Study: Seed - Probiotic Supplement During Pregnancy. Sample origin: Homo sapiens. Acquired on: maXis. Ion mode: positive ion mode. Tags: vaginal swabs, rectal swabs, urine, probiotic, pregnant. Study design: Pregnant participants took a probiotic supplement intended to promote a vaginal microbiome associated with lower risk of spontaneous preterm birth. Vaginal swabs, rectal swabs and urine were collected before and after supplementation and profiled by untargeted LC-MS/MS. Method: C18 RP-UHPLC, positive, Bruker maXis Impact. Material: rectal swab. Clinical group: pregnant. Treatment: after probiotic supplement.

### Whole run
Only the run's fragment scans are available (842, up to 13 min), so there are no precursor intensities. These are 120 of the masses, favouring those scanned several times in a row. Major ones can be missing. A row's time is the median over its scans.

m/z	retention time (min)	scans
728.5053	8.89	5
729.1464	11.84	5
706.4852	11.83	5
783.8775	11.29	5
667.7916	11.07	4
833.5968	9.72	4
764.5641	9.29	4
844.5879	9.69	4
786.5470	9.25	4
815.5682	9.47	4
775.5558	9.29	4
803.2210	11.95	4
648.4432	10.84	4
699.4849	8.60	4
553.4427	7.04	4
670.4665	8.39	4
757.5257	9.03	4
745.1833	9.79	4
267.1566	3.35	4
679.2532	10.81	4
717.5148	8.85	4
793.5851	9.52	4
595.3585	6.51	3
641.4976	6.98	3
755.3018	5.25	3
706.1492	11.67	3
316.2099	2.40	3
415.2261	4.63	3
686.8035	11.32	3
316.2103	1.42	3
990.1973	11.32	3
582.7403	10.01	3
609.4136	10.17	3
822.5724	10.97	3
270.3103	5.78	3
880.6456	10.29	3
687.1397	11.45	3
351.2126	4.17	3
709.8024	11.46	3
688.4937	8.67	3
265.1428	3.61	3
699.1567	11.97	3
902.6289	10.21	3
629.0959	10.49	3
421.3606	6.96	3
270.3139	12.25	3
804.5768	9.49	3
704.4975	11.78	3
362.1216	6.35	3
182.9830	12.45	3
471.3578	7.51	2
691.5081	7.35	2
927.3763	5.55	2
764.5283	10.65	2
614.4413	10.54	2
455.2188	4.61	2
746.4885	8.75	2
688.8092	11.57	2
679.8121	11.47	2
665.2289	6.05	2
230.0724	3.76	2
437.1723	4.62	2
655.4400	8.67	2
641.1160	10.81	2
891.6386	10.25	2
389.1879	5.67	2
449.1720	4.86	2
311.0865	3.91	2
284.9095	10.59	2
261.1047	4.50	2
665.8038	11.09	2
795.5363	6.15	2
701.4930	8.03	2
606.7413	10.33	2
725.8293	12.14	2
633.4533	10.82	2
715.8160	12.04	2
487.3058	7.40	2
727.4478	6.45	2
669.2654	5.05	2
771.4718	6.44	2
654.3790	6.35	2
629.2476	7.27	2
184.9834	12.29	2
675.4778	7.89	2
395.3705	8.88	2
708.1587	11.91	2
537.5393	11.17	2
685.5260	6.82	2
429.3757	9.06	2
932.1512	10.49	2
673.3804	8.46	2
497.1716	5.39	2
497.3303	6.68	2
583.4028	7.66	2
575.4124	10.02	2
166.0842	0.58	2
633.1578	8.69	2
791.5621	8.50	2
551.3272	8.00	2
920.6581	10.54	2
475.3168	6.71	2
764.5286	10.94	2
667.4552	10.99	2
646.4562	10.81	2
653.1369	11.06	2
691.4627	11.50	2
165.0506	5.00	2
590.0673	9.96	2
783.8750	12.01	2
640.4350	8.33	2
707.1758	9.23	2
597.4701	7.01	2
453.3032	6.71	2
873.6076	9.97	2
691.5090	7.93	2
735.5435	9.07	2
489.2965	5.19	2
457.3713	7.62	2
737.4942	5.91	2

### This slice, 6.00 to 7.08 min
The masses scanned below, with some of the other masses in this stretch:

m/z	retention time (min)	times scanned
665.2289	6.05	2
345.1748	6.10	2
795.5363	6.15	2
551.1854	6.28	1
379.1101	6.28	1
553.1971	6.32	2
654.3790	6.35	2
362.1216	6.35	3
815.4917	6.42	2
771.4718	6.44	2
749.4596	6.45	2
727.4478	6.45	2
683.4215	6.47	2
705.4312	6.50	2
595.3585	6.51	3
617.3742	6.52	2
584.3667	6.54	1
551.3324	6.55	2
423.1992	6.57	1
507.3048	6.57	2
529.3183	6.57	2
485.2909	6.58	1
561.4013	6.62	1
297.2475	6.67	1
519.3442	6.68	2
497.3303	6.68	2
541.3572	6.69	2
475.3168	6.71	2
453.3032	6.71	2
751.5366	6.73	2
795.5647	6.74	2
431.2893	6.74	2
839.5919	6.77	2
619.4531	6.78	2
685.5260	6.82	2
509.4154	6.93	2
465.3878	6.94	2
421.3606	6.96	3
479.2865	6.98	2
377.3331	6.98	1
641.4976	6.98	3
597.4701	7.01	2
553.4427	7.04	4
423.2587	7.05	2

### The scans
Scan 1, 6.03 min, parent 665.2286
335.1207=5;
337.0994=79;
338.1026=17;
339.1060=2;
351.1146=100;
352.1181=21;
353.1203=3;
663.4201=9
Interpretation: Tentative formulas, best first: C28H41O18+ 0.33.

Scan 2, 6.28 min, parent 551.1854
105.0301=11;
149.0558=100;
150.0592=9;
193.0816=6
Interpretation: Tentative composition C30H31O10+. A better scan would help confirm this. Much of the strong signal is not assigned to this ion.

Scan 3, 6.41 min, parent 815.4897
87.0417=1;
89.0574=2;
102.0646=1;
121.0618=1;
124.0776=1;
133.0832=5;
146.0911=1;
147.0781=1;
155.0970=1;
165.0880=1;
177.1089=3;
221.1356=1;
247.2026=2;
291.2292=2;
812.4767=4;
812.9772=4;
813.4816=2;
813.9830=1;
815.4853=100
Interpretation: By mass alone: 146.0911 C5H12N3O2+, 124.0776 C7H10NO+, 102.0646 C3H8N3O+.

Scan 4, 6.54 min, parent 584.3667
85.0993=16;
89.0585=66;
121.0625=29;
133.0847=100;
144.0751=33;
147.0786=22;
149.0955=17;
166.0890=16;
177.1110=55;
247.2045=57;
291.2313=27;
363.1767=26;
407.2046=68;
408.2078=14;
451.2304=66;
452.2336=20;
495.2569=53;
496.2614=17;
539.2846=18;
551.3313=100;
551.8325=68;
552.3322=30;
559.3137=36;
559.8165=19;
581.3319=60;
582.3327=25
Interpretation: By mass alone: 144.0751 C5H10N3O2+, 89.0585 C4H9O2+. Possible markers: 89.0585 (polyethylene glycol unit).

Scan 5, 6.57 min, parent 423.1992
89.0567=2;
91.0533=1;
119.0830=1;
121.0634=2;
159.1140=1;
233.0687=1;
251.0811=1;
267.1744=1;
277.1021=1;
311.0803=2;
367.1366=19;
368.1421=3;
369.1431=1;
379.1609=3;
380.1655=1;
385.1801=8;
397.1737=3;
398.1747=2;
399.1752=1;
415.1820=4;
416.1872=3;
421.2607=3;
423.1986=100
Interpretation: Tentative composition C20H32NaO8+. Estimated probability 0.51.
Peak assignments: 423.1986 C20H32NaO8+ (precursor); 385.1801 C17H30NaO8+; 367.1366 C16H24NaO8+; 277.1021 C13H18NaO5+; 233.0687 C9H13O7+

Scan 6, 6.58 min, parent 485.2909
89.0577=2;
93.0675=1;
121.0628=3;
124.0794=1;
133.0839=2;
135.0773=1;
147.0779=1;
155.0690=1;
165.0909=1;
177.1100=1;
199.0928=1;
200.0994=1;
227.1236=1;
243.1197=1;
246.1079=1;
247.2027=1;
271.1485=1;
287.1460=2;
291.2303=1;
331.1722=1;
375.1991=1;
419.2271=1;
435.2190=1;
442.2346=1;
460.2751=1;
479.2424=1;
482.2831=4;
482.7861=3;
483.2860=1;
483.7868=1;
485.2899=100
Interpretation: Tentative composition C22H46O9P+. A better scan would help confirm this.

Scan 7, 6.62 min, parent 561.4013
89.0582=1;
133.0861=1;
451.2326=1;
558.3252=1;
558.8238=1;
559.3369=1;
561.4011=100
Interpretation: Tentative composition C28H58NaO9+. A better scan would help confirm this.

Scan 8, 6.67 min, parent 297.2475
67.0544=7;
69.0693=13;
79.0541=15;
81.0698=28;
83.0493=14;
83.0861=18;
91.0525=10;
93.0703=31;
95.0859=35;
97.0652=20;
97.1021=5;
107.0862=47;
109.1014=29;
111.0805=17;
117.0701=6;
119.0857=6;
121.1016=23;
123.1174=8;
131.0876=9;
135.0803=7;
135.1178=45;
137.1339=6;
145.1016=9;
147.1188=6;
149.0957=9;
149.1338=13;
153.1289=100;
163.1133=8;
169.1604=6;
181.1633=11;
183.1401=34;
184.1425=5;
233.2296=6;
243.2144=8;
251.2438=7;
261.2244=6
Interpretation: By mass alone: 97.1021 C7H13+, 83.0861 C6H11+, 69.0693 C5H9+.

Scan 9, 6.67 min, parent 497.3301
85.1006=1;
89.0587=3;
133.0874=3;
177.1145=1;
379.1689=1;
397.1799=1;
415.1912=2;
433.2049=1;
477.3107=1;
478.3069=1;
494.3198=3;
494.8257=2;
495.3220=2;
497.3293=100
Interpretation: By mass alone: 89.0587 C4H9O2+, 85.1006 C6H13+. Possible markers: 89.0587 (polyethylene glycol unit).

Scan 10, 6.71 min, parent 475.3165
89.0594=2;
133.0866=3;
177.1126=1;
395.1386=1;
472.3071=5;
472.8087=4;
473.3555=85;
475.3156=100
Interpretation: Tentative composition C27H43N2O5+. This spectrum alone may not be enough to confirm it.

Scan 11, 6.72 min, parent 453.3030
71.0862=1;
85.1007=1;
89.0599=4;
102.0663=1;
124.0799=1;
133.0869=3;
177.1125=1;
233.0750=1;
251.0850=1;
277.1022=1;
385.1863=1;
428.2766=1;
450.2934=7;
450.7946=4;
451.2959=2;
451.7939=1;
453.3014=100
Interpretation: By mass alone: 89.0599 C4H9O2+, 85.1007 C6H13+, 71.0862 C5H11+. Possible markers: 89.0599 (polyethylene glycol unit).

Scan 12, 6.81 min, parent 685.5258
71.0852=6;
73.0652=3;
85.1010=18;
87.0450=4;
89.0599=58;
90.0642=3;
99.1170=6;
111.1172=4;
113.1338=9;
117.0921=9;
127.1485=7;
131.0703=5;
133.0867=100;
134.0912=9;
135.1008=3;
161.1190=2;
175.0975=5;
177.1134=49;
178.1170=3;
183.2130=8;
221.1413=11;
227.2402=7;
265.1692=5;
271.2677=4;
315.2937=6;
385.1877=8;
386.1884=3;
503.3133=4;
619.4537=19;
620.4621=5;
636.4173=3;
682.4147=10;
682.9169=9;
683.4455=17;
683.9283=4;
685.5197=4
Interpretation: By mass alone: 127.1485 C9H19+, 113.1338 C8H17+, 99.1170 C7H15+, 89.0599 C4H9O2+, 85.1010 C6H13+, 71.0852 C5H11+. Possible markers: 89.0599 (polyethylene glycol unit).

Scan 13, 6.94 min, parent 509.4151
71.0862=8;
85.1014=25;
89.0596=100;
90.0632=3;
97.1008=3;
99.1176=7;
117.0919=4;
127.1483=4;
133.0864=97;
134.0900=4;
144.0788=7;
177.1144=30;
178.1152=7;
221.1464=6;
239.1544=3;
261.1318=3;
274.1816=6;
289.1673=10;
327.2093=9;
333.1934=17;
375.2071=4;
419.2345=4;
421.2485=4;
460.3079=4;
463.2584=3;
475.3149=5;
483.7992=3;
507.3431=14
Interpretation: By mass alone: 99.1176 C7H15+, 89.0596 C4H9O2+, 85.1014 C6H13+, 71.0862 C5H11+. Possible markers: 89.0596 (polyethylene glycol unit).

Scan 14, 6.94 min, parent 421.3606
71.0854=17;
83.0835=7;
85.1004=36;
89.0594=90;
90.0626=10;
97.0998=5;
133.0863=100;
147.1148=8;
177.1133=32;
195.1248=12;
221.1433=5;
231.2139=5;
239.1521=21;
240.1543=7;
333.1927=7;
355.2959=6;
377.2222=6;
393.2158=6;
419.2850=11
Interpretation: By mass alone: 89.0594 C4H9O2+, 85.1004 C6H13+, 71.0854 C5H11+. Possible markers: 89.0594 (polyethylene glycol unit).

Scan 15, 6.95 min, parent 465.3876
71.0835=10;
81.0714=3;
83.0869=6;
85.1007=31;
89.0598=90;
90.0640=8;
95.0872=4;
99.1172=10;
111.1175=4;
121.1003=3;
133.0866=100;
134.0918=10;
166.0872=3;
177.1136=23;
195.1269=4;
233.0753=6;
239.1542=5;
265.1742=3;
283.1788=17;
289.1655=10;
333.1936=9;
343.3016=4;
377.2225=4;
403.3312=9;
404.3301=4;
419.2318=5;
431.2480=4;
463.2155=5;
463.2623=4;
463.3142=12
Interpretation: By mass alone: 99.1172 C7H15+, 89.0598 C4H9O2+, 85.1007 C6H13+, 83.0869 C6H11+. Possible markers: 89.0598 (polyethylene glycol unit).

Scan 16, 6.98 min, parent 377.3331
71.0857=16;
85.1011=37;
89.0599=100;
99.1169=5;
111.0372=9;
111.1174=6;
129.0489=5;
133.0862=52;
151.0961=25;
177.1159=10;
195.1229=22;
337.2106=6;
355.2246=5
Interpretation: By mass alone: 111.1174 C8H15+, 99.1169 C7H15+, 89.0599 C4H9O2+, 85.1011 C6H13+, 71.0857 C5H11+. Possible markers: 89.0599 (polyethylene glycol unit).

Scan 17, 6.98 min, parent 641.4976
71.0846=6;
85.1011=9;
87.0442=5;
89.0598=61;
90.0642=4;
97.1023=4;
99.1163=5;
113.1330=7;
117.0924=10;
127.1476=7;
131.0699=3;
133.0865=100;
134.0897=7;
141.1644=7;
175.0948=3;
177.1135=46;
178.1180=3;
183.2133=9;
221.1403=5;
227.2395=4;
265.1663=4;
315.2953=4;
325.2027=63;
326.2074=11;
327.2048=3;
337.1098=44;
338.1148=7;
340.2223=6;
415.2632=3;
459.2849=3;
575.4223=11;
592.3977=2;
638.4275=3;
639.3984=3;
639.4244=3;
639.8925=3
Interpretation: Tentative formulas, best first: C37H69O8+ 0.52; C35H70NaO8+ 0.12. If right, neutral C37H68O8, [M+H]+. Under C37H69O8+: assigned product ions: 325.2027 C18H29O5+, 141.1644 C10H21+, 127.1476 C9H19+, 117.0924 C6H13O2+, 113.1330 C8H17+, 99.1163 C7H15+, 87.0442 C4H7O2+, 85.1011 C6H13+, 71.0846 C5H11+.

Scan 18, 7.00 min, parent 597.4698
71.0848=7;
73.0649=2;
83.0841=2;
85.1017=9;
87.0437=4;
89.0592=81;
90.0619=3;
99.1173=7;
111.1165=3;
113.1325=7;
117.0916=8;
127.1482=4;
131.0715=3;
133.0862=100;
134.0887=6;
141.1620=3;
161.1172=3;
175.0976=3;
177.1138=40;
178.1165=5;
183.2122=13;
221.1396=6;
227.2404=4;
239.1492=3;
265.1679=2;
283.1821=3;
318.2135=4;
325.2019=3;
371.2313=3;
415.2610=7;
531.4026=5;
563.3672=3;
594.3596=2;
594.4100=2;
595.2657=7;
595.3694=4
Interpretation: By mass alone: 113.1325 C8H17+, 99.1173 C7H15+, 89.0592 C4H9O2+, 85.1017 C6H13+, 71.0848 C5H11+. Possible markers: 89.0592 (polyethylene glycol unit).

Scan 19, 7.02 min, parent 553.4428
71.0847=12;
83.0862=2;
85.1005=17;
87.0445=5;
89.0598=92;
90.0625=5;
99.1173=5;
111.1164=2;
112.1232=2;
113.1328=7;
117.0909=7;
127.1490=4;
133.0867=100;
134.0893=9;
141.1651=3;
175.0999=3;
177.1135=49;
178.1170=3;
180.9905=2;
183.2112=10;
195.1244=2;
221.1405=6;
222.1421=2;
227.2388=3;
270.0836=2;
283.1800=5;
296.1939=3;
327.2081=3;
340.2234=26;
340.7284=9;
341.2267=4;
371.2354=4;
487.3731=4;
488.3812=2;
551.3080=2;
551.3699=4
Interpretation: By mass alone: 113.1328 C8H17+, 89.0598 C4H9O2+, 87.0445 C4H7O2+, 85.1005 C6H13+, 71.0847 C5H11+. Possible markers: 89.0598 (polyethylene glycol unit). Tentative formulas, best first: C28H61N2O8+ 0.16.

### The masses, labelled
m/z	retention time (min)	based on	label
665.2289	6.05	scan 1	not assigned
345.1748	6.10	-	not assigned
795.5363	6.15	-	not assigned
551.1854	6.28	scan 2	tentatively C30H31O10+ (the spectrum may be mixed)
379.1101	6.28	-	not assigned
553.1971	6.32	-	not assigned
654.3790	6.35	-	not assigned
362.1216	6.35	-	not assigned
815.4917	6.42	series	probably a PEG-type polymer or detergent, one of a series with steps of C2H4O
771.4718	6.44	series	probably a PEG-type polymer or detergent, one of a series with steps of C2H4O
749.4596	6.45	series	probably a PEG-type polymer or detergent, one of a series with steps of C2H4O
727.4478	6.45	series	probably a PEG-type polymer or detergent, one of a series with steps of C2H4O
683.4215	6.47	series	probably a PEG-type polymer or detergent, one of a series with steps of C2H4O
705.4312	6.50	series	probably a PEG-type polymer or detergent, one of a series with steps of C2H4O
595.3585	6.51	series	probably a PEG-type polymer or detergent, one of a series with steps of C2H4O
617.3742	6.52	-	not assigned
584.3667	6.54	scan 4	not assigned
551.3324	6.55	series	probably a PEG-type polymer or detergent, one of a series with steps of C2H4O
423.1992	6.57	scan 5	tentatively C20H32NaO8+
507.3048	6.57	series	probably a PEG-type polymer or detergent, one of a series with steps of C2H4O
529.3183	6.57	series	probably a PEG-type polymer or detergent, one of a series with steps of C2H4O
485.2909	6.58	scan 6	tentatively C22H46O9P+, in a PEG-type series, so probably a contaminant
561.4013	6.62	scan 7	tentatively C28H58NaO9+
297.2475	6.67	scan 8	not assigned
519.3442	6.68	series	probably a PEG-type polymer or detergent, one of a series with steps of C2H4O
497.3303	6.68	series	probably a PEG-type polymer or detergent, one of a series with steps of C2H4O
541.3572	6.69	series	probably a PEG-type polymer or detergent, one of a series with steps of C2H4O
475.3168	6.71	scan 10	tentatively C27H43N2O5+
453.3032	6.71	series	probably a PEG-type polymer or detergent, one of a series with steps of C2H4O
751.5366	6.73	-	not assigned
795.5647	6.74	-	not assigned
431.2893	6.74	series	probably a PEG-type polymer or detergent, one of a series with steps of C2H4O
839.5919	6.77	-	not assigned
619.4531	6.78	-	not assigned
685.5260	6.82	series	probably a PEG-type polymer or detergent, one of a series with steps of C2H4O
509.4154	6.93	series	probably a PEG-type polymer or detergent, one of a series with steps of C2H4O
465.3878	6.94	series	probably a PEG-type polymer or detergent, one of a series with steps of C2H4O
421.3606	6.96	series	probably a PEG-type polymer or detergent, one of a series with steps of C2H4O
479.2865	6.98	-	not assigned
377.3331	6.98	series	probably a PEG-type polymer or detergent, one of a series with steps of C2H4O
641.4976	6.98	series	probably a PEG-type polymer or detergent, one of a series with steps of C2H4O
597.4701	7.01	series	probably a PEG-type polymer or detergent, one of a series with steps of C2H4O
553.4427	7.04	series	probably a PEG-type polymer or detergent, one of a series with steps of C2H4O
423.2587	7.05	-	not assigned